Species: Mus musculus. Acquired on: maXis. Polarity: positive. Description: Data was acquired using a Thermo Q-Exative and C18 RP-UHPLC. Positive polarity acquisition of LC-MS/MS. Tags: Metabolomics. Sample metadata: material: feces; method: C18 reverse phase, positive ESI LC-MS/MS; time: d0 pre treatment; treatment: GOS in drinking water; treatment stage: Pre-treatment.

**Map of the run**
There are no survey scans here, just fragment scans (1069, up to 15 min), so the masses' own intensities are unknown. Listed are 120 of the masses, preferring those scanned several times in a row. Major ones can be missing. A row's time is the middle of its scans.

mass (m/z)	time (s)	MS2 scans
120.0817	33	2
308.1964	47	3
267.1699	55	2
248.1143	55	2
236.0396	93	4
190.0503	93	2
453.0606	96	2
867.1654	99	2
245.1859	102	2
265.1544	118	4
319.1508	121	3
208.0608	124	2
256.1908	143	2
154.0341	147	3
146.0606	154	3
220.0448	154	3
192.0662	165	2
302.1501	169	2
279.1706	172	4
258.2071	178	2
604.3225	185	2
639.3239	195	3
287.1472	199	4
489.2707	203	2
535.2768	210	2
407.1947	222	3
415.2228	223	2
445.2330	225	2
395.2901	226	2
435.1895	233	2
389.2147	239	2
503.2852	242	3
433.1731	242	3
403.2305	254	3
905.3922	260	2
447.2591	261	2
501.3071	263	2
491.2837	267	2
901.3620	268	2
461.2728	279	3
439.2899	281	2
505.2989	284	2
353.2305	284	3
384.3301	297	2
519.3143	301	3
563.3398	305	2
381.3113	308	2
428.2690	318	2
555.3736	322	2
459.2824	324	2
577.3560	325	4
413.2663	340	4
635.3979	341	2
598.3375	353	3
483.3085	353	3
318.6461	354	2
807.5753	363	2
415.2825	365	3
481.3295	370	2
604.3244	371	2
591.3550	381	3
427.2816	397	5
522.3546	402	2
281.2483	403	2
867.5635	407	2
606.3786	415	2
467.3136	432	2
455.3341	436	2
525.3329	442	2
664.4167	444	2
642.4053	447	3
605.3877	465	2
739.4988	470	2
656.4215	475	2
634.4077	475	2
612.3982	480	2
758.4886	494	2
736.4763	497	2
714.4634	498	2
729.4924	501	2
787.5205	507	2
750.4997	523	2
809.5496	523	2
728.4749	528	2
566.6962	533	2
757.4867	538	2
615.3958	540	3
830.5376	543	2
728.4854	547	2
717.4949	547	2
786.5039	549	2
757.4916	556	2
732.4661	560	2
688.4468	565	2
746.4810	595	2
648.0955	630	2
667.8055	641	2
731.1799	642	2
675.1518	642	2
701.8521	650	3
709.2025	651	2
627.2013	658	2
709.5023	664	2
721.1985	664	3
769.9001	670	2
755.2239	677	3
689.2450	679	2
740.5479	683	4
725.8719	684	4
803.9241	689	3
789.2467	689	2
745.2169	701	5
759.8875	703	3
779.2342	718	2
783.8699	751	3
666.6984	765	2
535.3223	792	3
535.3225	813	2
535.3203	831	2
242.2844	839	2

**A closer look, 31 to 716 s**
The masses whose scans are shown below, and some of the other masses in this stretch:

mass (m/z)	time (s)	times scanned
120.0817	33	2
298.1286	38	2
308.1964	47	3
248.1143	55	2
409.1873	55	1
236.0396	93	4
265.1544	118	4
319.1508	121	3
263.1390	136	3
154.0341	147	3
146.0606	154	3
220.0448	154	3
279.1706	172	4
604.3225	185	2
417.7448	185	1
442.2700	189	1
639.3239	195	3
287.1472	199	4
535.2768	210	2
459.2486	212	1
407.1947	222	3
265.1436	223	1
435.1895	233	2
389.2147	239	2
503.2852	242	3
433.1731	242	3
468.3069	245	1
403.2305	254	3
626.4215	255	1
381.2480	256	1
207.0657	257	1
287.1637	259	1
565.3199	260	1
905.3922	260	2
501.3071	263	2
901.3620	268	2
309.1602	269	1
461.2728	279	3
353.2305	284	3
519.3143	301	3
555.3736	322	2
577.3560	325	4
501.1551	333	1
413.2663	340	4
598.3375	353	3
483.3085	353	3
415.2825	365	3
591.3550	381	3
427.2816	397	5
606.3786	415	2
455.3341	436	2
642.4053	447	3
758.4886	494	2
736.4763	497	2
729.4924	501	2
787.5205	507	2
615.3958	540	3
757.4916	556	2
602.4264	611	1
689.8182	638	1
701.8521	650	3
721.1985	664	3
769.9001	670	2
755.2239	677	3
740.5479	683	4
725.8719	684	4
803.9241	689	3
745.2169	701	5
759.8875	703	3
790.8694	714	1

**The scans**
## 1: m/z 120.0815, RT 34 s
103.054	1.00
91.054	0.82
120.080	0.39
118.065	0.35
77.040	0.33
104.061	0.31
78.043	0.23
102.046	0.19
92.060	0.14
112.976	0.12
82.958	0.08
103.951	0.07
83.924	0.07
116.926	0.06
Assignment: Composition C8H10N+; not identified further. Estimated probability 1.00.
Peaks:
m/z 91.054 C7H7+ (loss of CH3N)
m/z 102.046 C8H6+•
m/z 103.054 C8H7+ (loss of NH3)
m/z 120.080 C8H10N+ (precursor)

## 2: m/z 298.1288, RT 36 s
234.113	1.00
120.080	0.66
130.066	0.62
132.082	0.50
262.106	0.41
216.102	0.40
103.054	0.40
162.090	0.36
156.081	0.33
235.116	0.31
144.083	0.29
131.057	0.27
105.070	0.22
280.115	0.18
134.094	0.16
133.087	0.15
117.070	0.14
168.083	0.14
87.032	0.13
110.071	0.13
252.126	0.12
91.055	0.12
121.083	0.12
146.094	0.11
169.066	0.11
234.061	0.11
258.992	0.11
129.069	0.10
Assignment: C14H20NO6+; most likely C14H19NO6 as [M+H]+. No structure assigned. Estimated probability 0.96. Likely class: Carboxylic acids and derivatives.
Possible structures for C14H19NO6 [M+H]+ (probability):
O=C(O)C(Cc1ccccc1)NCC1(O)OCC(O)C1O 0.28
O=CC(NC(Cc1ccccc1)C(=O)O)C(O)C(O)CO (in silico) 0.05
O=C(O)C(Cc1ccccc1)N=CC(O)C(O)C(O)CO (in silico) 0.03
none of these 0.64
Peaks:
m/z 91.055 C7H7+
m/z 103.054 C8H7+ (loss of C6H13NO6)
m/z 105.070 C8H9+ (loss of C6H11NO6)
m/z 117.070 C9H9+ (loss of C5H11NO6)
m/z 120.080 C8H10N+ (loss of C6H10O6)
m/z 129.069 C10H9+ (loss of C4H11NO6)
m/z 130.066 C9H8N+ (loss of C5H12O6)
m/z 132.082 C9H10N+ (loss of C5H10O6)
m/z 156.081 C11H10N+
m/z 162.090 C10H12NO+ (loss of C4H8O5)
m/z 216.102 C13H14NO2+
m/z 234.113 C13H16NO3+ (loss of CH2O2 + H2O)

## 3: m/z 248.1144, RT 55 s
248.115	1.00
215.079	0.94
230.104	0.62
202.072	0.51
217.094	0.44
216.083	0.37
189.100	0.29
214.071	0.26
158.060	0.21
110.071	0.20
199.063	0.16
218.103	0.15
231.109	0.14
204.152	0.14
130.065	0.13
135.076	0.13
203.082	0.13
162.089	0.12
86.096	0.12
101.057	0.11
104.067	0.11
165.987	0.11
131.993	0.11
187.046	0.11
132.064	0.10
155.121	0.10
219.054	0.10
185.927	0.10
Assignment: Tentative composition C11H14N5O2+. Estimated probability 0.54.
Peaks:
m/z 110.071 C5H8N3+ (loss of C6H6N2O2)
m/z 130.065 C9H8N+ (loss of C2H6N4O2)
m/z 189.100 C9H11N5+•
m/z 202.072 C9H8N5O+ (loss of C2H6O)
m/z 214.071 C10H8N5O+
m/z 215.079 C10H9N5O+•
m/z 218.103 C10H12N5O+ (loss of CH2O)
m/z 230.104 C11H12N5O+ (loss of H2O)
m/z 248.115 C11H14N5O2+ (precursor)

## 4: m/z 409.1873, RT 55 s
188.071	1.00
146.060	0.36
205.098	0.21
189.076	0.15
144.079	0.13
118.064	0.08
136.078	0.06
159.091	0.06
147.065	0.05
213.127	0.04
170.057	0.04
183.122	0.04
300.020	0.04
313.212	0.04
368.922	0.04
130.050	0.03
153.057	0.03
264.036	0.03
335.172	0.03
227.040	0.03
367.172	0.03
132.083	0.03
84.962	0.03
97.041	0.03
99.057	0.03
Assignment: Composition C22H25N4O4+; not identified further. Estimated probability 0.99. Likely class: Indoles and derivatives.
Peaks:
m/z 146.060 C9H8NO+
m/z 159.091 C10H11N2+
m/z 188.071 C11H10NO2+
m/z 205.098 C11H13N2O2+
m/z 213.127 C15H17O+ (loss of C7H8N4O3)

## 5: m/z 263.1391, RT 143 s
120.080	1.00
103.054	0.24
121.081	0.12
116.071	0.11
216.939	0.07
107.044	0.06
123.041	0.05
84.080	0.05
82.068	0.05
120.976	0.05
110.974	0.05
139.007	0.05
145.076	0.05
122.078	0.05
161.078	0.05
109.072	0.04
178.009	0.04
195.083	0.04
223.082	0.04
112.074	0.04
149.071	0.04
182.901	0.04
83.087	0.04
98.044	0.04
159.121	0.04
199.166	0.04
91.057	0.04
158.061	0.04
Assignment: C14H19N2O3+; most likely C14H18N2O3 as [M+H]+. No structure assigned. Estimated probability 0.98.
Peaks:
m/z 103.054 C8H7+ (loss of C6H12N2O3)
m/z 107.044 C2H7N2O3+ (loss of C12H12)
m/z 116.071 C5H10NO2+ (loss of C9H9NO)
m/z 120.080 C8H10N+ (loss of C6H9NO3)
m/z 145.076 C9H9N2+ (loss of C5H10O3)
m/z 149.071 C8H9N2O+ (loss of C6H10O2)

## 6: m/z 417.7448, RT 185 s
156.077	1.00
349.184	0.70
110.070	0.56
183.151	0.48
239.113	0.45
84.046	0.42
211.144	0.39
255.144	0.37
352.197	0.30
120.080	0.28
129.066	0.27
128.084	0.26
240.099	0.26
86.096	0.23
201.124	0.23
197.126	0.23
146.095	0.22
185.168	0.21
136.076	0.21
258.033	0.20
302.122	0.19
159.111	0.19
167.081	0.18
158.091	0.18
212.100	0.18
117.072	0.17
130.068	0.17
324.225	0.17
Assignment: By mass alone: 136.076 C8H10NO+, 120.080 C8H10N+, 86.096 C5H12N+. Often a marker: 136.076 (tyrosine immonium), 120.080 (phenylalanine immonium), 86.096 (leucine or isoleucine immonium); isomers are possible.

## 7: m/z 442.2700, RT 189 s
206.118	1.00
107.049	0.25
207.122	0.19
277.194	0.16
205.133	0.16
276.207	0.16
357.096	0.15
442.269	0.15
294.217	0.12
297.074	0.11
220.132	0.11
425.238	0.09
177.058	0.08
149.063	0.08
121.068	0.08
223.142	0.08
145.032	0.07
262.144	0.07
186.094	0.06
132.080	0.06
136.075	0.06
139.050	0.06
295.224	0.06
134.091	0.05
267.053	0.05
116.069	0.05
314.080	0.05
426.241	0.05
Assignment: Composition C25H36N3O4+; not identified further. Estimated probability 0.90.
Peaks:
m/z 107.049 C7H7O+
m/z 132.080 C9H10N+
m/z 136.075 C8H10NO+
m/z 139.050 C6H7N2O2+
m/z 205.133 C12H17N2O+
m/z 206.118 C12H16NO2+
m/z 262.144 C15H20NO3+ (loss of C10H16N2O)
m/z 276.207 C16H26N3O+ (loss of C9H10O3)
m/z 277.194 C21H25+ (loss of C4H11N3O4)
m/z 294.217 C16H28N3O2+ (loss of C9H8O2)
m/z 426.241 C24H32N3O4+ (loss of CH4)
m/z 442.269 C25H36N3O4+ (precursor)

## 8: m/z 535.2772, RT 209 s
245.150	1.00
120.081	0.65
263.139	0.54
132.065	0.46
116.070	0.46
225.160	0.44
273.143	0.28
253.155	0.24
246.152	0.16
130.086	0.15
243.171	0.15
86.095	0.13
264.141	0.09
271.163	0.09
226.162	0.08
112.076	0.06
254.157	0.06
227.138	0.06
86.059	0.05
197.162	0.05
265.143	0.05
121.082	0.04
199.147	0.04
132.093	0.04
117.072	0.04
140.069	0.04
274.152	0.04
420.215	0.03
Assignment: C26H39N4O8+; most likely C26H38N4O8 as [M+H]+. No structure assigned. Estimated probability 0.91. Likely class: Polypeptides.
Peaks:
m/z 86.095 C5H12N+
m/z 112.076 C6H10NO+
m/z 116.070 C5H10NO2+
m/z 120.081 C8H10N+
m/z 130.086 C6H12NO2+
m/z 132.065 C5H10NO3+
m/z 225.160 C12H21N2O2+
m/z 227.138 C11H19N2O3+
m/z 243.171 C12H23N2O3+
m/z 245.150 C11H21N2O4+
m/z 253.155 C13H21N2O3+
m/z 263.139 C14H19N2O3+
m/z 273.143 C12H21N2O5+

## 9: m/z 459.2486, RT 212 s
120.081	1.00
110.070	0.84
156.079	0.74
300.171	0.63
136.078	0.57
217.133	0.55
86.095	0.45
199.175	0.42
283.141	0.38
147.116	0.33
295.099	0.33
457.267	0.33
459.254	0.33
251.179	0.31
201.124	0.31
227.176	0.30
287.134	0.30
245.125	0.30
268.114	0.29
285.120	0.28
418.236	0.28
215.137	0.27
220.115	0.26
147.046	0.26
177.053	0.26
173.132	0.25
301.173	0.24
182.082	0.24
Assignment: By mass alone: 173.132 C13H17+, 147.116 C11H15+, 120.081 C8H10N+, 110.070 C5H8N3+. Often a marker: 120.081 (phenylalanine immonium), 110.070 (histidine immonium); isomers are possible.

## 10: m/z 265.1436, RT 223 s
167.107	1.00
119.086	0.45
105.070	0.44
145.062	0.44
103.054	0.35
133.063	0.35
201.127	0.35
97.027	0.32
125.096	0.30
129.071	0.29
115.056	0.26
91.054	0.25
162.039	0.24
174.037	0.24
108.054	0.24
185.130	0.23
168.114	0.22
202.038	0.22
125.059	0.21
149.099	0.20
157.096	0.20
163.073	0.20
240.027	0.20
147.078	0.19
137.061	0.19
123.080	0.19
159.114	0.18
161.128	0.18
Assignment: C15H21O4+; most likely C15H20O4 as [M+H]+. No structure assigned.

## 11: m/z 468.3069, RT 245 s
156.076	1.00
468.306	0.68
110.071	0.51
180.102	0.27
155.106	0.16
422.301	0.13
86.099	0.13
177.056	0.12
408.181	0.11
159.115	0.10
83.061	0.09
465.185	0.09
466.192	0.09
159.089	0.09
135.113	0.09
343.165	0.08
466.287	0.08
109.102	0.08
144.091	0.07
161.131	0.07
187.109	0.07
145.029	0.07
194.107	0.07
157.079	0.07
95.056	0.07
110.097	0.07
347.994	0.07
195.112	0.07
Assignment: Composition C24H42N3O6+; not identified further. Estimated probability 0.91. Likely class: Carboxylic acids and derivatives.
Possible structures for C24H41N3O6 [M+H]+ (probability):
CCCCCCCCC1OOC(CCCCCCCC(=O)NC(Cc2cnc[nH]2)C(=O)O)O1 (in silico) 0.12
none of these 0.88
Peaks:
m/z 83.061 C4H7N2+
m/z 110.071 C5H8N3+
m/z 110.097 C7H12N+
m/z 135.113 C5H15N2O2+
m/z 145.029 C9H5O2+
m/z 155.106 C9H15O2+
m/z 156.076 C6H10N3O2+
m/z 180.102 C10H14NO2+
m/z 195.112 C10H15N2O2+
m/z 422.301 C23H40N3O4+ (loss of CH2O2)
m/z 468.306 C24H42N3O6+ (precursor)

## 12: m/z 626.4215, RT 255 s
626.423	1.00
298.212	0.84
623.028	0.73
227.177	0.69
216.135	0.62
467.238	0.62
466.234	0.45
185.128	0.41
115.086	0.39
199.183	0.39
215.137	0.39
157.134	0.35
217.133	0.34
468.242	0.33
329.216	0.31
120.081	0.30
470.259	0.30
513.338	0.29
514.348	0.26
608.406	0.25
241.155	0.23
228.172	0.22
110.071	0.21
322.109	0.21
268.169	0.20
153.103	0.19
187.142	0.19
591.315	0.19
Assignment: By mass alone: 157.134 C8H17N2O+, 120.081 C8H10N+, 115.086 C5H11N2O+, 110.071 C5H8N3+. Often a marker: 120.081 (phenylalanine immonium), 110.071 (histidine immonium); isomers are possible.

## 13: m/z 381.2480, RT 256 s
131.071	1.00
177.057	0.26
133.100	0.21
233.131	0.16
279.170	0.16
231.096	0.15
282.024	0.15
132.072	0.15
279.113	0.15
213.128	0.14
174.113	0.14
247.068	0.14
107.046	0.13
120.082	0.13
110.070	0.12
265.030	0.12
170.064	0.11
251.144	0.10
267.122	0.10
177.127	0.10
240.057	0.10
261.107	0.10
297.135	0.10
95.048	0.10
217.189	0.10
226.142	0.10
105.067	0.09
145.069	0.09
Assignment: By mass alone: 174.113 C8H16NO3+.

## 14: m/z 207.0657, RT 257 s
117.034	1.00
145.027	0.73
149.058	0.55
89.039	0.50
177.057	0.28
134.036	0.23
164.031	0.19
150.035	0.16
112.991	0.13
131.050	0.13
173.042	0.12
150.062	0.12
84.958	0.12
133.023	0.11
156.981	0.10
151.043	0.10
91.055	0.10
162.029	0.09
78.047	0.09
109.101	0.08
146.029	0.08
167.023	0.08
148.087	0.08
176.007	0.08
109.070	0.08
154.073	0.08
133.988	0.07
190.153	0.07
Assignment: Composition C11H11O4+; not identified further. A better scan would help confirm this.

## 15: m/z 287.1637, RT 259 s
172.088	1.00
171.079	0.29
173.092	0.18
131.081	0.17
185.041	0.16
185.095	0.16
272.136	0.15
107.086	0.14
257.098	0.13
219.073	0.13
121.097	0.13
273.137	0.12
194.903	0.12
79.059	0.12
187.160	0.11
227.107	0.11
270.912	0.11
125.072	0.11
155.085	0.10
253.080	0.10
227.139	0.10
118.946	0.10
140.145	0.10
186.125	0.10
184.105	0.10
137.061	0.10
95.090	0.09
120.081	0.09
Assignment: Tentative composition C18H23O3+. Much of the strong signal is not assigned to this ion.

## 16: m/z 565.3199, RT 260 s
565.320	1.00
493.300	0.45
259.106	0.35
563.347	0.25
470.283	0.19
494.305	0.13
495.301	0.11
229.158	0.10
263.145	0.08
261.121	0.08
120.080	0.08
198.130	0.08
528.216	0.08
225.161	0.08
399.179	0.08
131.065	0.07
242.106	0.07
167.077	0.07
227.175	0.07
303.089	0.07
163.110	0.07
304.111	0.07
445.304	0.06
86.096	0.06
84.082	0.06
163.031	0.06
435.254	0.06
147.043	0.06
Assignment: By mass alone: 120.080 C8H10N+, 86.096 C5H12N+. Often a marker: 120.080 (phenylalanine immonium); isomers are possible.

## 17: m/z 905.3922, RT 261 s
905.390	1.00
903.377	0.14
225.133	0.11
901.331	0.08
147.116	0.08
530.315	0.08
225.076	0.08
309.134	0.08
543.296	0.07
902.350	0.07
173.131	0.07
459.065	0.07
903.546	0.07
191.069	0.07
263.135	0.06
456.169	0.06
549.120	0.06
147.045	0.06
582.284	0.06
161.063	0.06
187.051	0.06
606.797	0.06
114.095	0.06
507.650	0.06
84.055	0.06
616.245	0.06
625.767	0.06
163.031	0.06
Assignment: Tentative composition C49H54N8NaO8+. A better scan would help confirm this. Estimated probability 0.70.
Peaks:
m/z 84.055 C3H6N3+
m/z 147.116 C11H15+
m/z 191.069 C11H11O3+
m/z 549.120 C33H17N4O5+
m/z 905.390 C49H54N8NaO8+ (precursor)

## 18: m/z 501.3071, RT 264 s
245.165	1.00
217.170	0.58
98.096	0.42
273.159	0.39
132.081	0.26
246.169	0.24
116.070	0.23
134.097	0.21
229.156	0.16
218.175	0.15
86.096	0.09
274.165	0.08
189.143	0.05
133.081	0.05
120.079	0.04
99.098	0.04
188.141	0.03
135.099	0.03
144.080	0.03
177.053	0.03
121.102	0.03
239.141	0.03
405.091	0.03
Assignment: By mass alone: 134.097 C9H12N+, 132.081 C9H10N+, 98.096 C6H12N+, 86.096 C5H12N+.

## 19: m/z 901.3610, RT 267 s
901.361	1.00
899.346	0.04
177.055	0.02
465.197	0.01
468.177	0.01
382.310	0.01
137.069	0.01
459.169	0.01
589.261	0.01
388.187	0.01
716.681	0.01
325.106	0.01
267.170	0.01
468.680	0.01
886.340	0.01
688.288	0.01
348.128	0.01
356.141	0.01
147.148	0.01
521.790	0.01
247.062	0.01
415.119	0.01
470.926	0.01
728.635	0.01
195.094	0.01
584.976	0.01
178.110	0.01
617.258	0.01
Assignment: Tentative composition C48H54N4NaO12+. Another ion of the same compound would help confirm this. Estimated probability 0.67.
Peaks:
m/z 137.069 C5H10N2NaO+
m/z 177.055 C10H9O3+
m/z 178.110 C10H14N2O+•
m/z 267.170 C14H23N2O3+
m/z 382.310 C26H40NO+
m/z 886.340 C47H51N4NaO12+•
m/z 901.361 C48H54N4NaO12+ (precursor)

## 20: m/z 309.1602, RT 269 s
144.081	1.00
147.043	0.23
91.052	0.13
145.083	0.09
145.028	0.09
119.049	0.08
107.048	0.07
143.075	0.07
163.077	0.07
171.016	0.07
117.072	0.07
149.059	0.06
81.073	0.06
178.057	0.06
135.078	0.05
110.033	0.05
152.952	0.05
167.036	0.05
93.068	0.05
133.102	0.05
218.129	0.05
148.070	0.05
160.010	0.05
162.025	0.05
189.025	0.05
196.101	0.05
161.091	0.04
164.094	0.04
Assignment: C19H21N2O2+; most likely C19H20N2O2 as [M+H]+. No structure assigned. Estimated probability 0.91. Likely class: Indoles and derivatives.
Possible structures for C19H20N2O2 [M+H]+ (probability):
N-[2-(1H-indol-3-yl)ethyl]-2-(4-methylphenoxy)acetamide, Cc1ccc(OCC(=O)NCCc2c[nH]c3ccccc23)cc1 0.15
CC1=CCC2C(=O)N(CCc3c[nH]c4ccccc34)C(=O)C2C1 0.12
N-[2-(1H-indol-3-yl)ethyl]-2-(3-methylphenoxy)acetamide, Cc1cccc(OCC(=O)NCCc2c[nH]c3ccccc23)c1 0.12
N-[2-(1H-indol-3-yl)ethyl]-2-(2-methoxyphenyl)acetamide, COc1ccccc1CC(=O)NCCc1c[nH]c2ccccc12 0.06
none of these 0.55
Peaks:
m/z 107.048 C7H7O+
m/z 119.049 C8H7O+ (loss of C11H14N2O)
m/z 133.102 C10H13+ (loss of C9H8N2O2)
m/z 144.081 C10H10N+ (loss of C9H11NO2)
m/z 145.028 C9H5O2+ (loss of C10H16N2)
m/z 149.059 C9H9O2+ (loss of C10H12N2)

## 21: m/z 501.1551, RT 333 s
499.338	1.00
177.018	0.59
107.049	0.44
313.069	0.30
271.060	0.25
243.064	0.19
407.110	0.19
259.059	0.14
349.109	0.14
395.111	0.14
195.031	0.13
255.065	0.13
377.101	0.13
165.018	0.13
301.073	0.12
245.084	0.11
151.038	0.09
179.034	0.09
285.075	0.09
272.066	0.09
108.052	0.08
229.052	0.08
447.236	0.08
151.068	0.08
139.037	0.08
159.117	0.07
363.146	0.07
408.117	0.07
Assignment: C29H25O8+; most likely C29H24O8 as [M+H]+. No structure assigned. A better scan would help confirm this. Estimated probability 0.86.
Possible structures for C29H24O8 [M+H]+ (probability):
gericudranin D, O=C1c2c(O)c(Cc3ccc(O)cc3)c(O)c(Cc3ccc(O)cc3)c2OC(c2ccc(O)cc2)C1O 0.11
none of these 0.89
Peaks:
m/z 107.049 C7H7O+
m/z 151.038 C8H7O3+
m/z 159.117 C12H15+
m/z 165.018 C8H5O4+
m/z 177.018 C9H5O4+
m/z 179.034 C9H7O4+
m/z 243.064 C14H11O4+
m/z 255.065 C15H11O4+
m/z 259.059 C14H11O5+
m/z 271.060 C15H11O5+
m/z 285.075 C16H13O5+
m/z 313.069 C17H13O6+ (loss of C12H12O2)
m/z 377.101 C22H17O6+ (loss of C7H8O2)
m/z 395.111 C22H19O7+ (loss of C7H6O)
m/z 407.110 C23H19O7+ (loss of C6H6O)

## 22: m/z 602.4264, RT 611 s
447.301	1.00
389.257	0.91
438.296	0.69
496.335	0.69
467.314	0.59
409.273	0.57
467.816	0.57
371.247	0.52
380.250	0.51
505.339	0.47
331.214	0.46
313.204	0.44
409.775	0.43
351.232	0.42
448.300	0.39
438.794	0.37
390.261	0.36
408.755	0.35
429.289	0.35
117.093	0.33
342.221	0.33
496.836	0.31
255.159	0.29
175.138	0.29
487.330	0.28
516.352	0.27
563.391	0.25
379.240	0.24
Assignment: Not annotated.

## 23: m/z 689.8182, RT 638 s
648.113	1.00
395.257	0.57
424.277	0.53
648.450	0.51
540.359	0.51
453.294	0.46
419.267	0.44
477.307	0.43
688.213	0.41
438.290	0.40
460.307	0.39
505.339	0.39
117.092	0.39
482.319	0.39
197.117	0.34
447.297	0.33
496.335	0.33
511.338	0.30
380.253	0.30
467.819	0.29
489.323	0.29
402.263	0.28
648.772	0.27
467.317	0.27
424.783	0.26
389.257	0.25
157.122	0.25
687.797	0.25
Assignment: By mass alone: 117.092 C6H13O2+.

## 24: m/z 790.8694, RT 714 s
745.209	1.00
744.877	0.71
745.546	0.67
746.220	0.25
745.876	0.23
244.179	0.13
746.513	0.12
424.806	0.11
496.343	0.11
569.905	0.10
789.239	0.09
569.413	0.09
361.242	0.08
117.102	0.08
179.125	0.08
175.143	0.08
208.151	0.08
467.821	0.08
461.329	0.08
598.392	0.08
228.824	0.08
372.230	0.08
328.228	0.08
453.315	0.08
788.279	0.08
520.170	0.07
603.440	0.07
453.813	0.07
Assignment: By mass alone: 117.102 C5H13N2O+.

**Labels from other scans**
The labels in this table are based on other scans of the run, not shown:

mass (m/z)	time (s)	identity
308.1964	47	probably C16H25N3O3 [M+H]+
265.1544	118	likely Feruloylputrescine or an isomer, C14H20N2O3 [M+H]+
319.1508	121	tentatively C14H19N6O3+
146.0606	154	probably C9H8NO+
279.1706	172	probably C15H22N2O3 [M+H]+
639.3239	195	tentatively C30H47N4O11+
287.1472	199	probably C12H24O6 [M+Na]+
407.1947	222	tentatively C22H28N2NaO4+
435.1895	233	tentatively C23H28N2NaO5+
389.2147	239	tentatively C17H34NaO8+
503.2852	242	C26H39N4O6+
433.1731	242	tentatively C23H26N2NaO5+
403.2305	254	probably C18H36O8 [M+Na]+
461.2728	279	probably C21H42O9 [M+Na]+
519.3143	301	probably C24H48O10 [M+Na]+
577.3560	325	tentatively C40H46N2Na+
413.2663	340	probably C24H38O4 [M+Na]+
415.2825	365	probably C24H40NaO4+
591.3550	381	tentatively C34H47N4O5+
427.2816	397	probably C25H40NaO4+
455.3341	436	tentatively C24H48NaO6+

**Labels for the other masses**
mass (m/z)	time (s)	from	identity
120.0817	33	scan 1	C8H10N+
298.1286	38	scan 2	probably C14H19NO6 [M+H]+
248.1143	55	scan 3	tentatively C11H14N5O2+
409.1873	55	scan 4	C22H25N4O4+
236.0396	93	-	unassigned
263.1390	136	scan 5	probably C14H18N2O3 [M+H]+
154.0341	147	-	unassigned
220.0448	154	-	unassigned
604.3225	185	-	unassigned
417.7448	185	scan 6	unassigned
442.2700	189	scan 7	C25H36N3O4+
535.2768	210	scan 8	probably C26H38N4O8 [M+H]+
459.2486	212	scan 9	unassigned
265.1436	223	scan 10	probably C15H20O4 [M+H]+
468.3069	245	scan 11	C24H42N3O6+
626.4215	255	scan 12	unassigned
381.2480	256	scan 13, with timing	probably [M+H]+ of the molecule that gives 403.2305 (C18H36O8)
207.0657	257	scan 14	probably C11H11O4+
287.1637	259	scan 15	tentatively C18H23O3+ (the spectrum may be mixed)
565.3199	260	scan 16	unassigned
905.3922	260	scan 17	tentatively C49H54N8NaO8+
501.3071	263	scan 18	unassigned
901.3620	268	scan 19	tentatively C48H54N4NaO12+
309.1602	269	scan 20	probably C19H20N2O2 [M+H]+
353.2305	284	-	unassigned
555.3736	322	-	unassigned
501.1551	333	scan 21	probably C29H24O8 [M+H]+
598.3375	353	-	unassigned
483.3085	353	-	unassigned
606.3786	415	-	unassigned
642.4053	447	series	probably a PEG-type polymer or detergent, one of a series 44.026 Da apart in neutral mass
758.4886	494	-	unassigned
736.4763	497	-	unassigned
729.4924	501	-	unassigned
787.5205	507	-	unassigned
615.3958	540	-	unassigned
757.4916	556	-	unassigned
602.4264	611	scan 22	unassigned
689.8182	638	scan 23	unassigned
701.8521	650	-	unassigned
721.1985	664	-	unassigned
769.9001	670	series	probably a PEG-type polymer or detergent, one of a series 44.026 Da apart in neutral mass
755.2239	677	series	probably a PEG-type polymer or detergent, one of a series 44.026 Da apart in neutral mass
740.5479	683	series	probably a PEG-type polymer or detergent, one of a series 44.026 Da apart in neutral mass
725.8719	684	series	probably a PEG-type polymer or detergent, one of a series 44.026 Da apart in neutral mass
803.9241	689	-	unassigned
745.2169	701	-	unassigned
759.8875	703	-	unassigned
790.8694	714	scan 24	unassigned

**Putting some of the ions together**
- At 254 s, 2 masses probably come from one molecule, C18H36O8: 403.2305 [M+Na]+ and 381.2480 [M+H]+.